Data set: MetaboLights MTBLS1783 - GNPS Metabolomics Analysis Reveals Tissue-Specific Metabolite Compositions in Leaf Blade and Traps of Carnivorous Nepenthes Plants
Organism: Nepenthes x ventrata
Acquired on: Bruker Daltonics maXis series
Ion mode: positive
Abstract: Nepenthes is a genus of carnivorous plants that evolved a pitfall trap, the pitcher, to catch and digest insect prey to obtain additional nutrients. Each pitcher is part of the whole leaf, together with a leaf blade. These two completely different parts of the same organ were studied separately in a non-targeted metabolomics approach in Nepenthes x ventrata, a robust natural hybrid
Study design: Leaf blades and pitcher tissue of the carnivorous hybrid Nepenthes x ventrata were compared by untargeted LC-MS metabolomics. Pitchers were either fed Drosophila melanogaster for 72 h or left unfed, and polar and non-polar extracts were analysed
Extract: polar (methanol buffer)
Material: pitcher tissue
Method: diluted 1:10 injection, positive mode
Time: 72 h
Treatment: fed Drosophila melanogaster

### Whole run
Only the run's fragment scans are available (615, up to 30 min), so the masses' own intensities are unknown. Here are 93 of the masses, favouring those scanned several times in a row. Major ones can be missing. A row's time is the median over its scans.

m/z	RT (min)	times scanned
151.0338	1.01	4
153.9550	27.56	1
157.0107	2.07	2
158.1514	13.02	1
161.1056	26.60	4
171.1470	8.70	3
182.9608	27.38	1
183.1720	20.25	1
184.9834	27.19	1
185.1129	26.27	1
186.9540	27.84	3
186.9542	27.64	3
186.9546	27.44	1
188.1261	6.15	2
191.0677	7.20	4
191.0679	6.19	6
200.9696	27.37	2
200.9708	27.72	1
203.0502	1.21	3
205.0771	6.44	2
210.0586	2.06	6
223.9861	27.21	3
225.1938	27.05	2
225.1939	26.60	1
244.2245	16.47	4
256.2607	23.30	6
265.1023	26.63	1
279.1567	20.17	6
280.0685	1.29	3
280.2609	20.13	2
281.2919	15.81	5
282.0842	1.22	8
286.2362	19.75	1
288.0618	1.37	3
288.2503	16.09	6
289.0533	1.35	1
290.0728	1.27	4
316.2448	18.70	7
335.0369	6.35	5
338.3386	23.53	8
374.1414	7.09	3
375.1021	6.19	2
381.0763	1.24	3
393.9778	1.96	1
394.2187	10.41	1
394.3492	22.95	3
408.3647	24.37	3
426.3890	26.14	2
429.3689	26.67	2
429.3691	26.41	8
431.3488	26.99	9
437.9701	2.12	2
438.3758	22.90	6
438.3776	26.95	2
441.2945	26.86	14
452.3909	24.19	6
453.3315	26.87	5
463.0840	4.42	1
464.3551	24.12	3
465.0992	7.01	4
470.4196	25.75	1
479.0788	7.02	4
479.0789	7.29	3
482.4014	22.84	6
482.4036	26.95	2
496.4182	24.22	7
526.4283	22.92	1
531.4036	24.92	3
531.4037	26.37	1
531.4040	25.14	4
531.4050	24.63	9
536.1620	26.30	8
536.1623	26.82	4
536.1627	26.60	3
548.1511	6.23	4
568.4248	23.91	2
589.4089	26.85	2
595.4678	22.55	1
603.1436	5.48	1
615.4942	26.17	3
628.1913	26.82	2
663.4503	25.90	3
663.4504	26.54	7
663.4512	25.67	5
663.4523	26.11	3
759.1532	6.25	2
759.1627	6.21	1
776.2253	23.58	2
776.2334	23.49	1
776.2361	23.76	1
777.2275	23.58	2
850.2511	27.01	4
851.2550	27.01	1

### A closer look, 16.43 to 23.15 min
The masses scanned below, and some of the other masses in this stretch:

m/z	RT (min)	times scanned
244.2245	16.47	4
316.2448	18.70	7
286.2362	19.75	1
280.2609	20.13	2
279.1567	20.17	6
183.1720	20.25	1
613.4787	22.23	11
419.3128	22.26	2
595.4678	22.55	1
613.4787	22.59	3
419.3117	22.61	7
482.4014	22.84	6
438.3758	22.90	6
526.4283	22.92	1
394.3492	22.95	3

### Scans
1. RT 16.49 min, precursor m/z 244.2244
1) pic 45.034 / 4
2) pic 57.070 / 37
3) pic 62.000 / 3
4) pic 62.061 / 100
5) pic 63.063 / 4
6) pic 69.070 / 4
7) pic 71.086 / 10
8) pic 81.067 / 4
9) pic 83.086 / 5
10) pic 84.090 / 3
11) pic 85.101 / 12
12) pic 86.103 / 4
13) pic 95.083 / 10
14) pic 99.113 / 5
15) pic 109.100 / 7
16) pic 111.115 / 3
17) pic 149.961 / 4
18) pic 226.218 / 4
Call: [M+H]+ of C14H29NO2; probably N-lauroylethanolamine, CCCCCCCCCCCC(=O)NCCO or a near isomer. (p = 0.89).
Annotated peaks:
- 109.100 C8H13+
- 85.101 C6H13+ (loss of C8H17NO2)
- 83.086 C6H11+ (loss of C8H19NO2)
- 71.086 C5H11+ (loss of C9H19NO2)
- 62.061 C2H8NO+ (loss of C12H22O)
- 57.070 C4H9+ (loss of C10H21NO2)
- 45.034 C2H5O+ (loss of C12H25NO)

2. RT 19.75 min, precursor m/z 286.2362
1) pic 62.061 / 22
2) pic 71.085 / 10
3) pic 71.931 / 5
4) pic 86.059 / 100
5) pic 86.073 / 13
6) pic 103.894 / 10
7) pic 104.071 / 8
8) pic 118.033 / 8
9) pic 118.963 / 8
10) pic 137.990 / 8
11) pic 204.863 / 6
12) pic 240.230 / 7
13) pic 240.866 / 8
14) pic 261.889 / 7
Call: Ion formula probably C16H32NO3+. (p = 0.78).
Annotated peaks:
- 240.230 C15H30NO+ (loss of CH2O2)
- 104.071 C4H10NO2+ (loss of C12H22O)
- 86.059 C4H8NO+
- 71.085 C5H11+
- 62.061 C2H8NO+
Ranked candidates for C16H31NO3 [M+H]+:
- CCCCCCCCCCCC(=O)OCCNC(C)=O (in silico) 7%
- GABA-C12:0, CCCCCCCCCCCC(=O)NCCCC(=O)O 4%
- none of these 89%

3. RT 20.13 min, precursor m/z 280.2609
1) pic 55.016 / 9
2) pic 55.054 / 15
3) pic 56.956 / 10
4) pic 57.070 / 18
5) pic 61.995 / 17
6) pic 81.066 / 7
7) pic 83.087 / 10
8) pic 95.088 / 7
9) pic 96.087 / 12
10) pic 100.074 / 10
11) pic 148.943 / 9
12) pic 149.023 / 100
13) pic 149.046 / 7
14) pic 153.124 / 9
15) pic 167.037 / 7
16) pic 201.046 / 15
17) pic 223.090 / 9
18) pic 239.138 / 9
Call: Ion formula probably C18H34NO+. A better scan would help confirm this. Much of the strong signal is not assigned to this ion.

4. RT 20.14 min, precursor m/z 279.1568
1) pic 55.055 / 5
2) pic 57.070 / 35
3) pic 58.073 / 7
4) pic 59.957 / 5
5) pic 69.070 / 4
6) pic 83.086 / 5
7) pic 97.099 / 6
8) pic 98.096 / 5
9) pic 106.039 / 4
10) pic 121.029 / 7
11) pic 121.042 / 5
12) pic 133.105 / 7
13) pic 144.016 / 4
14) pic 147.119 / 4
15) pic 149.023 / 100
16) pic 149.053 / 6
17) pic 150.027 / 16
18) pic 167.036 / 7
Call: Ion C16H23O4+, likely [M+H]+ of C16H22O4; structure open. (p = 0.84).
Annotated peaks:
- 149.023 C8H5O3+ (loss of C8H18O)
- 121.029 C7H5O2+ (loss of C9H18O2)
- 83.086 C6H11+ (loss of C10H12O4)
- 69.070 C5H9+
- 57.070 C4H9+
- 55.055 C4H7+
Ranked candidates for C16H22O4 [M+H]+:
- Dibutyl phthalate, CCCCOC(=O)c1ccccc1C(=O)OCCCC 22%
- O=C1CCC2(CC1)OOC1(O2)C2CC3CC(C2)CC1C3 6%
- Diisobutyl phthalate, CC(C)COC(=O)c1ccccc1C(=O)OCC(C)C 3%
- none of these 69%

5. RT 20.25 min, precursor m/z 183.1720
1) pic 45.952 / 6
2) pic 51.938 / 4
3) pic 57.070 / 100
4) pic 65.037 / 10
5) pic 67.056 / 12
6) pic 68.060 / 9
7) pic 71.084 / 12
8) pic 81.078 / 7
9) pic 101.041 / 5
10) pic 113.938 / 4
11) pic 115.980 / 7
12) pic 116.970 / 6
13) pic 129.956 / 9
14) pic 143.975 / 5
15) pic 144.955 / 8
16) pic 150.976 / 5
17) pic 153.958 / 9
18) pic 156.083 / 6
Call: Ion formula probably C12H23O+. A better scan would help confirm this. (p = 0.87).
Annotated peaks:
- 57.070 C4H9+ (loss of C8H14O)
Ranked candidates for C12H24O2 [M+H-H2O]+:
- Dodecanoic acid, CCCCCCCCCCCC(=O)O 27%
- none of these 73%

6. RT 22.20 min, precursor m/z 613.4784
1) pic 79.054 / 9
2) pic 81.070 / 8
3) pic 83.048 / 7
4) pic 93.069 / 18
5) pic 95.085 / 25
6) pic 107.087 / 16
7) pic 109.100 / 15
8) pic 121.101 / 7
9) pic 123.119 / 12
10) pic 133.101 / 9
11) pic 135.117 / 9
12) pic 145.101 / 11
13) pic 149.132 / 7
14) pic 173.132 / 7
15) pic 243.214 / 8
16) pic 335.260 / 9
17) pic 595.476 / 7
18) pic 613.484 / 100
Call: Ion formula probably C39H65O5+.
Annotated peaks:
- 613.484 C39H65O5+ (precursor)
- 335.260 C21H35O3+
- 173.132 C13H17+
- 149.132 C11H17+
- 145.101 C11H13+
- 135.117 C10H15+
- 133.101 C10H13+
- 121.101 C9H13+
- 109.100 C8H13+
- 95.085 C7H11+
- 93.069 C7H9+
- 83.048 C5H7O+
- 81.070 C6H9+
- 79.054 C6H7+

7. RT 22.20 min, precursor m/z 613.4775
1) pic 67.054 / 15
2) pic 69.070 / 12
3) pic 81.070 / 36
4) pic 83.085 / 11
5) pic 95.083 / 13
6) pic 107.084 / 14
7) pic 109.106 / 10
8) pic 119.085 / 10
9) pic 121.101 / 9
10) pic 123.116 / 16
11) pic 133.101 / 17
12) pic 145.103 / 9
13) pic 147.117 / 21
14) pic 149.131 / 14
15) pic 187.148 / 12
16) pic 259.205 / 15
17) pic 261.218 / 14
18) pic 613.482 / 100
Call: Ion formula probably C39H65O5+.
Annotated peaks:
- 613.482 C39H65O5+ (precursor)
- 259.205 C18H27O+
- 187.148 C14H19+
- 147.117 C11H15+
- 133.101 C10H13+
- 123.116 C9H15+
- 121.101 C9H13+
- 119.085 C9H11+
- 107.084 C8H11+
- 83.085 C6H11+
- 81.070 C6H9+
- 69.070 C5H9+
- 67.054 C5H7+

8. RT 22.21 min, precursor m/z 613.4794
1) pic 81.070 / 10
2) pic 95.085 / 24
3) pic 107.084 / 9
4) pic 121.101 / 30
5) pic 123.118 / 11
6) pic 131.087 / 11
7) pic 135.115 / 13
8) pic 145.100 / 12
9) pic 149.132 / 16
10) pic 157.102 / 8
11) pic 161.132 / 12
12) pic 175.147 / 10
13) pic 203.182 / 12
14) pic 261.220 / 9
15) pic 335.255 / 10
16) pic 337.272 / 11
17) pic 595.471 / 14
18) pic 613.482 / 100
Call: Ion C39H65O5+, likely [M+H]+ of C39H64O5; structure open. (p = 0.91). Class: Glycerolipids.
Annotated peaks:
- 613.482 C39H65O5+ (precursor)
- 595.471 C39H63O4+ (loss of H2O)
- 337.272 C21H37O3+
- 335.255 C21H35O3+
- 261.220 C18H29O+
- 175.147 C13H19+
- 161.132 C12H17+
- 157.102 C12H13+
- 149.132 C11H17+
- 145.100 C11H13+
- 131.087 C10H11+
- 121.101 C9H13+
- 107.084 C8H11+
- 95.085 C7H11+
- 81.070 C6H9+

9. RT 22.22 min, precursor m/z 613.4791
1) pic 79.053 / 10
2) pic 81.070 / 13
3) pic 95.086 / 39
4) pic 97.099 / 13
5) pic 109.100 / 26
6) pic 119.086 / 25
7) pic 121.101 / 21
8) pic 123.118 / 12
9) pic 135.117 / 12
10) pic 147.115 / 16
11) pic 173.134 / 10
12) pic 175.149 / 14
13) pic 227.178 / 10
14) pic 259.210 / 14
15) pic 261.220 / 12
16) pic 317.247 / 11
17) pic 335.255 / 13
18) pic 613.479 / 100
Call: Ion formula probably C39H65O5+.
Annotated peaks:
- 613.479 C39H65O5+ (precursor)
- 317.247 C21H33O2+
- 261.220 C18H29O+
- 227.178 C17H23+
- 135.117 C10H15+
- 123.118 C9H15+
- 121.101 C9H13+
- 119.086 C9H11+
- 95.086 C7H11+
- 81.070 C6H9+

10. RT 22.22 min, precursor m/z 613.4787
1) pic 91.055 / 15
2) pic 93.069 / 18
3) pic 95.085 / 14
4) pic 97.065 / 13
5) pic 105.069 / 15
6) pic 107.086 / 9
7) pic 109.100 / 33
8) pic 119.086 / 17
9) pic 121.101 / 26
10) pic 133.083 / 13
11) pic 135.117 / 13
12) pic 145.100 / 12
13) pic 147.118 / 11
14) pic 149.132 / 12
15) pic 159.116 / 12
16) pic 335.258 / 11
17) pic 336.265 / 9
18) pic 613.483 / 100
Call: Ion C39H65O5+, likely [M+H]+ of C39H64O5; structure open. (p = 0.83).
Annotated peaks:
- 613.483 C39H65O5+ (precursor)
- 336.265 C21H36O3+•
- 335.258 C21H35O3+
- 159.116 C12H15+
- 149.132 C11H17+
- 145.100 C11H13+
- 135.117 C10H15+
- 121.101 C9H13+
- 119.086 C9H11+
- 109.100 C8H13+
- 107.086 C8H11+
- 105.069 C8H9+
- 97.065 C6H9O+
- 95.085 C7H11+
- 93.069 C7H9+
- 91.055 C7H7+

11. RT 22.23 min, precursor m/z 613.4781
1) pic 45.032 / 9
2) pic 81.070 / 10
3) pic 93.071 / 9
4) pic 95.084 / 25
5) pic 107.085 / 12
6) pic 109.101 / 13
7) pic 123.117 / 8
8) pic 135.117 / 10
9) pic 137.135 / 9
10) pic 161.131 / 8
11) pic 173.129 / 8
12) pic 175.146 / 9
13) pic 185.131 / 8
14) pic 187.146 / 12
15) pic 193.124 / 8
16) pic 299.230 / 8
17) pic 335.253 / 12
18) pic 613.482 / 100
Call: Ion formula probably C39H65O5+. (p = 0.80).
Annotated peaks:
- 613.482 C39H65O5+ (precursor)
- 185.131 C14H17+
- 135.117 C10H15+
- 123.117 C9H15+
- 109.101 C8H13+
- 107.085 C8H11+
- 95.084 C7H11+
- 93.071 C7H9+
- 81.070 C6H9+
- 45.032 C2H5O+

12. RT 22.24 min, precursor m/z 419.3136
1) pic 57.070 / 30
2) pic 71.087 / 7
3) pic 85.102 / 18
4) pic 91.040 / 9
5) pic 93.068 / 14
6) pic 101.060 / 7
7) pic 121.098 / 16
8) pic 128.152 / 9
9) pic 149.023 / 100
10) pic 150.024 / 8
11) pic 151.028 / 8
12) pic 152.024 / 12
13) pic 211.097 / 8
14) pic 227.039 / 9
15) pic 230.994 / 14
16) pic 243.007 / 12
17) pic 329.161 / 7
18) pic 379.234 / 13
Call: Ion C26H43O4+, likely [M+H]+ of C26H42O4; structure open. (p = 0.82).
Annotated peaks:
- 211.097 C11H15O4+
- 149.023 C8H5O3+
- 101.060 C5H9O2+
- 91.040 C3H7O3+
- 57.070 C4H9+
Ranked candidates for C26H42O4 [M+H]+:
- Diisononyl phthalate, CC(C)CCCCCCOC(=O)c1ccccc1C(=O)OCCCCCCC(C)C 9%
- Octyl decyl phthalate, CCCCCCCCCCOC(=O)c1ccccc1C(=O)OCCCCCCCC 6%
- none of these 85%

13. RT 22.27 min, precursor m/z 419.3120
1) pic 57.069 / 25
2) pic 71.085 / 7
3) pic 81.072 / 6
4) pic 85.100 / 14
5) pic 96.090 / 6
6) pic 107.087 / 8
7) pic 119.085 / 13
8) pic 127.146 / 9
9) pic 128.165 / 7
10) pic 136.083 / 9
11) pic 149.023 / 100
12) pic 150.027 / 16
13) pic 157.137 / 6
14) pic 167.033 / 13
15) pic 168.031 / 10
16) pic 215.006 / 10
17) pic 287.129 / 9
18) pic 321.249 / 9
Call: Ion C26H43O4+, likely [M+H]+ of C26H42O4; structure open. (p = 0.81).
Annotated peaks:
- 167.033 C8H7O4+
- 149.023 C8H5O3+
- 119.085 C9H11+
- 71.085 C5H11+
- 57.069 C4H9+
Ranked candidates for C26H42O4 [M+H]+:
- Diisononyl phthalate, CC(C)CCCCCCOC(=O)c1ccccc1C(=O)OCCCCCCC(C)C 15%
- CCCCCC(CC)OC(=O)c1ccccc1C(=O)OCCCCCCCC(C)C 7%
- CCCC(C)(C)CCCOC(=O)c1ccccc1C(=O)OCCCC(C)CC(C)C 6%
- 2-(15-methylheptadecoxycarbonyl)benzoic acid, CCC(C)CCCCCCCCCCCCCCOC(=O)c1ccccc1C(=O)O 5%
- Octyl decyl phthalate, CCCCCCCCCCOC(=O)c1ccccc1C(=O)OCCCCCCCC 5%
- none of these 62%

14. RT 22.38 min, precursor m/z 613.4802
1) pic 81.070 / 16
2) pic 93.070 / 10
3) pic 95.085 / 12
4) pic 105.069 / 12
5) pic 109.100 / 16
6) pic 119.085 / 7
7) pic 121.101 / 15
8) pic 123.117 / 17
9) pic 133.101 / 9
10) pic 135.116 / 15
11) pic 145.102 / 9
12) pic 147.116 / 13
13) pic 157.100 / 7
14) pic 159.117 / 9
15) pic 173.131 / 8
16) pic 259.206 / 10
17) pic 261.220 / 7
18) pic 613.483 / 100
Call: Ion C39H65O5+, likely [M+H]+ of C39H64O5; structure open. (p = 0.83).
Annotated peaks:
- 613.483 C39H65O5+ (precursor)
- 261.220 C18H29O+
- 259.206 C18H27O+
- 173.131 C13H17+
- 159.117 C12H15+
- 157.100 C12H13+
- 147.116 C11H15+
- 145.102 C11H13+
- 135.116 C10H15+
- 133.101 C10H13+
- 123.117 C9H15+
- 121.101 C9H13+
- 119.085 C9H11+
- 109.100 C8H13+
- 105.069 C8H9+
- 95.085 C7H11+
- 93.070 C7H9+
- 81.070 C6H9+

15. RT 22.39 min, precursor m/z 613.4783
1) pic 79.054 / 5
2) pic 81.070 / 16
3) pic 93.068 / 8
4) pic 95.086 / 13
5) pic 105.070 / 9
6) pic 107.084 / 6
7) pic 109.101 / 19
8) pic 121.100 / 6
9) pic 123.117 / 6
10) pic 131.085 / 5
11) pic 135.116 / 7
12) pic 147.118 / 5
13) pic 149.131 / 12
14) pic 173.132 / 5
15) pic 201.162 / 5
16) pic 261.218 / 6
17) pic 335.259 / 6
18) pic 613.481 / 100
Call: Ion C39H65O5+, likely [M+H]+ of C39H64O5; structure open. (p = 0.86).
Annotated peaks:
- 613.481 C39H65O5+ (precursor)
- 335.259 C21H35O3+
- 201.162 C15H21+
- 173.132 C13H17+
- 149.131 C11H17+
- 135.116 C10H15+
- 131.085 C10H11+
- 123.117 C9H15+
- 121.100 C9H13+
- 109.101 C8H13+
- 105.070 C8H9+
- 95.086 C7H11+
- 81.070 C6H9+
- 79.054 C6H7+

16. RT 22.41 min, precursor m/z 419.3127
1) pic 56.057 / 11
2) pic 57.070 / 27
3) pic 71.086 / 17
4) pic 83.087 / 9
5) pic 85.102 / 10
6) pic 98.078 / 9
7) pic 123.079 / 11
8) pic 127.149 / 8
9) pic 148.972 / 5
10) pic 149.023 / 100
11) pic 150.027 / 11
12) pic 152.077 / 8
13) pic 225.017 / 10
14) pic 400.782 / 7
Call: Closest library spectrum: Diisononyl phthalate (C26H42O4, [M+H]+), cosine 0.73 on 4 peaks; too weak to name it. Formula candidates: C26H43O4+, score 0.64. The first would be C26H42O4 as [M+H]+. Under C26H43O4+: assigned ions: 149.023 C8H5O3+, 127.149 C9H19+, 123.079 C8H11O+, 71.086 C5H11+, 57.070 C4H9+.

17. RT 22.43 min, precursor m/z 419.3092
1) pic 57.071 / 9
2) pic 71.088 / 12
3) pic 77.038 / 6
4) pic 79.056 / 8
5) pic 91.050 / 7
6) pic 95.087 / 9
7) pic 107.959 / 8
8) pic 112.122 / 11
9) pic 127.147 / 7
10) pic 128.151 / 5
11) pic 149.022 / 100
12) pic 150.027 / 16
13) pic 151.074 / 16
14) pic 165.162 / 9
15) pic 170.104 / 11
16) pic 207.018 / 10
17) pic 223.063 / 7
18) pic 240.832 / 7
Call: Ion formula probably C24H44NaO4+. A better scan would help confirm this.

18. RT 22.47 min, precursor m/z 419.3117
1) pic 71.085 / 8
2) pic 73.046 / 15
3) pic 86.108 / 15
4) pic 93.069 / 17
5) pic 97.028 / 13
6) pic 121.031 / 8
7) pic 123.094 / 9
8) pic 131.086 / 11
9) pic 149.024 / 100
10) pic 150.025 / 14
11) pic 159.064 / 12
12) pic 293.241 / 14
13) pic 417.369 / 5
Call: Ion C26H43O4+, likely [M+H]+ of C26H42O4; structure open. A better scan would help confirm this. (p = 0.80).
Annotated peaks:
- 159.064 C7H11O4+
- 149.024 C8H5O3+
- 131.086 C10H11+
- 97.028 C5H5O2+
- 93.069 C7H9+
- 71.085 C5H11+

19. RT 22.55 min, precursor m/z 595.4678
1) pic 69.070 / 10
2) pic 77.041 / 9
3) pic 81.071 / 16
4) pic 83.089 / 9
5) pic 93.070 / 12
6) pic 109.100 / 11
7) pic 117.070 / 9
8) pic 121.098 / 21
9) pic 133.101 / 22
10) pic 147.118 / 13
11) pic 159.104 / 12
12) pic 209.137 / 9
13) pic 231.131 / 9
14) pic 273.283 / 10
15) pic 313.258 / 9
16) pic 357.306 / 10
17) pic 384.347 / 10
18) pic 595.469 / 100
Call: Small ions: 133.101 C10H13+, 117.070 C9H9+, 93.070 C7H9+, 81.071 C6H9+, 69.070 C5H9+.

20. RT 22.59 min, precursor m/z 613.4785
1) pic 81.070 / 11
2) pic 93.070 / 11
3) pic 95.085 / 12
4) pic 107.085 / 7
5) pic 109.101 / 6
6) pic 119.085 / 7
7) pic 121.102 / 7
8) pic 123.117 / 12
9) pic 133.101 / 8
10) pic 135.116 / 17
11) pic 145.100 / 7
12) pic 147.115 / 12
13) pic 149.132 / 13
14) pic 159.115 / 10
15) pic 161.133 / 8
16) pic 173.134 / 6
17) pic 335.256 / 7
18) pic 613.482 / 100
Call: Ion C39H65O5+, likely [M+H]+ of C39H64O5; structure open. (p = 0.87).
Annotated peaks:
- 613.482 C39H65O5+ (precursor)
- 335.256 C21H35O3+
- 161.133 C12H17+
- 159.115 C12H15+
- 149.132 C11H17+
- 145.100 C11H13+
- 135.116 C10H15+
- 133.101 C10H13+
- 123.117 C9H15+
- 121.102 C9H13+
- 119.085 C9H11+
- 109.101 C8H13+
- 107.085 C8H11+
- 95.085 C7H11+
- 93.070 C7H9+
- 81.070 C6H9+

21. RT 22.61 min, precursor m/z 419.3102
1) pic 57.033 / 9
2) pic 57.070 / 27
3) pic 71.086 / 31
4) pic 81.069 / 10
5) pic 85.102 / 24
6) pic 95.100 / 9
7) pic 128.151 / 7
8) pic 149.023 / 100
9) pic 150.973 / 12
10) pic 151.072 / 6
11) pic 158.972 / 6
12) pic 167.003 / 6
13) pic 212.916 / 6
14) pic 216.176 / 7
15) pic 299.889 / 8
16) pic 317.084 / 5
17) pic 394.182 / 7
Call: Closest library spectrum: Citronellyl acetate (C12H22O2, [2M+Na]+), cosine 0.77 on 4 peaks; too weak to name it. Small ions: 85.102 C6H13+, 71.086 C5H11+, 57.070 C4H9+, 57.033 C3H5O+.

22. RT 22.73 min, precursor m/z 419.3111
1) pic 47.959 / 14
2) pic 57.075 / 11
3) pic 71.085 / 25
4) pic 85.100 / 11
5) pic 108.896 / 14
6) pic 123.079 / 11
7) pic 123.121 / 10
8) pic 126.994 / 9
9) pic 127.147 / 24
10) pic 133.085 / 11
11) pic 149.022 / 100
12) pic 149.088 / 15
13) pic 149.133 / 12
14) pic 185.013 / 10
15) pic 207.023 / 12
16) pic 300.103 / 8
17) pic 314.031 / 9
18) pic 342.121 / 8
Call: Tentatively Maxacalcitol, C=C1C(=CC=C2CCCC3(C)C2CCC3C(C)OCCC(C)(C)O)CC(O)CC1O or a related isomer (C26H42O4, [M+H]+). (p = 0.55). Class: Benzene and substituted derivatives. A better scan would help confirm this.
Annotated peaks:
- 149.133 C11H17+
- 149.022 C8H5O3+
- 127.147 C9H19+
- 85.100 C6H13+
- 71.085 C5H11+
Ranked candidates for C26H42O4 [M+H]+:
- Maxacalcitol, C=C1C(=CC=C2CCCC3(C)C2CCC3C(C)OCCC(C)(C)O)CC(O)CC1O 35%
- Diisononyl phthalate, CC(C)CCCCCCOC(=O)c1ccccc1C(=O)OCCCCCCC(C)C 7%
- Octyl decyl phthalate, CCCCCCCCCCOC(=O)c1ccccc1C(=O)OCCCCCCCC 7%
- Dinonyl phthalate, CCCCCCCCCOC(=O)c1ccccc1C(=O)OCCCCCCCCC 4%
- none of these 47%

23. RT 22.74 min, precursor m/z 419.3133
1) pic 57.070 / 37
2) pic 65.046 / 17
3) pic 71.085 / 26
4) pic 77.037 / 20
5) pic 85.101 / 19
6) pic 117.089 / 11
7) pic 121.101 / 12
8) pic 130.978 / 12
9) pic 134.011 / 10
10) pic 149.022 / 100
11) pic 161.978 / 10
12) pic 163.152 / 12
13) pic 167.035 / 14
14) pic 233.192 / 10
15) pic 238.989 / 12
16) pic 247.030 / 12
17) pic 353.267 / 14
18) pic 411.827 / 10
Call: Ion C26H43O4+, likely [M+H]+ of C26H42O4; structure open. (p = 0.76). Class: Benzene and substituted derivatives.
Annotated peaks:
- 353.267 C21H37O4+ (loss of C5H6)
- 167.035 C8H7O4+
- 149.022 C8H5O3+
- 121.101 C9H13+
- 85.101 C6H13+
- 71.085 C5H11+
- 57.070 C4H9+
Ranked candidates for C26H42O4 [M+H]+:
- bis(4,5-dimethylheptyl) benzene-1,2-dicarboxylate, CCC(C)C(C)CCCOC(=O)c1ccccc1C(=O)OCCCC(C)C(C)CC 5%
- bis(4,6-dimethylheptyl) benzene-1,2-dicarboxylate, CC(C)CC(C)CCCOC(=O)c1ccccc1C(=O)OCCCC(C)CC(C)C 5%
- Maxacalcitol, C=C1C(=CC=C2CCCC3(C)C2CCC3C(C)OCCC(C)(C)O)CC(O)CC1O 4%
- none of these 86%

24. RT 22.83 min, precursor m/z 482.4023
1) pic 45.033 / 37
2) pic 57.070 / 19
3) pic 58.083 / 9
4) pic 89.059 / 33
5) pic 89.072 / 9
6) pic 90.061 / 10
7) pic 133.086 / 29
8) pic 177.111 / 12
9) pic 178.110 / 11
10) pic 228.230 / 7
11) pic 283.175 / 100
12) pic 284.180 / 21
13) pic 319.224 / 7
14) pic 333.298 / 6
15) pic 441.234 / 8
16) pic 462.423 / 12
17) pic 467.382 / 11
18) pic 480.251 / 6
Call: Ion C25H56NO7+, likely [M+NH4]+ of C25H52O7; structure open. A better scan would help confirm this. (p = 0.80).
Annotated peaks:
- 333.298 C19H41O4+ (loss of C6H15NO3)
- 283.175 C12H27O7+ (loss of C13H29N)
- 228.230 C14H30NO+
- 57.070 C4H9+
- 45.033 C2H5O+
Ranked candidates for C25H52O7 [M+NH4]+:
- CCCCCCCCCCCCCOCCOCCOCCOCCOCCOCCO 9%
- CCCCCCCCCCCC(C)OCCOCCOCCOCCOCCOCCO (in silico) 5%
- none of these 86%

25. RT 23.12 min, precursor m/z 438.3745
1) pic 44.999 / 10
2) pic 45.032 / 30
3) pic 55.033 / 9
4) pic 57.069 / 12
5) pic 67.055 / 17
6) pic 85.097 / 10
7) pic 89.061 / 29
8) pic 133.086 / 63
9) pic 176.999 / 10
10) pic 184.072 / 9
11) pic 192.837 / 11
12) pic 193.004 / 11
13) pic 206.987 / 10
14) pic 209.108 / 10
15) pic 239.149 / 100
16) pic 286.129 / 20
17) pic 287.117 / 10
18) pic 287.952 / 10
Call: Ion formula probably C23H52NO6+. A better scan would help confirm this. (p = 0.72).
Annotated peaks:
- 239.149 C10H23O6+ (loss of C13H29N)
- 67.055 C5H7+
- 57.069 C4H9+
- 45.032 C2H5O+
Ranked candidates for C23H48O6 [M+NH4]+:
- 2-[2-[2-[2-(2-tridecoxyethoxy)ethoxy]ethoxy]ethoxy]ethanol, CCCCCCCCCCCCCOCCOCCOCCOCCOCCO 24%
- none of these 76%

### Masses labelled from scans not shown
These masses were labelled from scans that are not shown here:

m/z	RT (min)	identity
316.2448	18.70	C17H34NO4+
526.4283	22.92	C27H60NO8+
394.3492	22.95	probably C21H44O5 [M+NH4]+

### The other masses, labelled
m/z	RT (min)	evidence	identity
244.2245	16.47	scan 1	likely N-lauroylethanolamine or an isomer, C14H29NO2 [M+H]+
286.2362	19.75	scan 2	tentatively C16H32NO3+
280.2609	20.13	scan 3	tentatively C18H34NO+ (the spectrum may be mixed)
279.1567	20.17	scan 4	probably C16H22O4 [M+H]+
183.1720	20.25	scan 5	tentatively C12H23O+
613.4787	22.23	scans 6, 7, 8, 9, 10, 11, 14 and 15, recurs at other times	probably C39H64O5 [M+H]+ (perhaps background, or a peak's tail)
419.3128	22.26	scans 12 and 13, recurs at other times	probably C26H42O4 [M+H]+ (perhaps background, or a peak's tail)
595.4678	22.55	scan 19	unknown
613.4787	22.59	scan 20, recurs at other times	probably C39H64O5 [M+H]+ (perhaps background, or a peak's tail)
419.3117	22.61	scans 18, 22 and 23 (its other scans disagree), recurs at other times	tentatively Maxacalcitol or an isomer, C26H42O4 [M+H]+ (perhaps background, or a peak's tail)
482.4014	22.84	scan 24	probably C25H52O7 [M+NH4]+
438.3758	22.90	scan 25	tentatively C23H52NO6+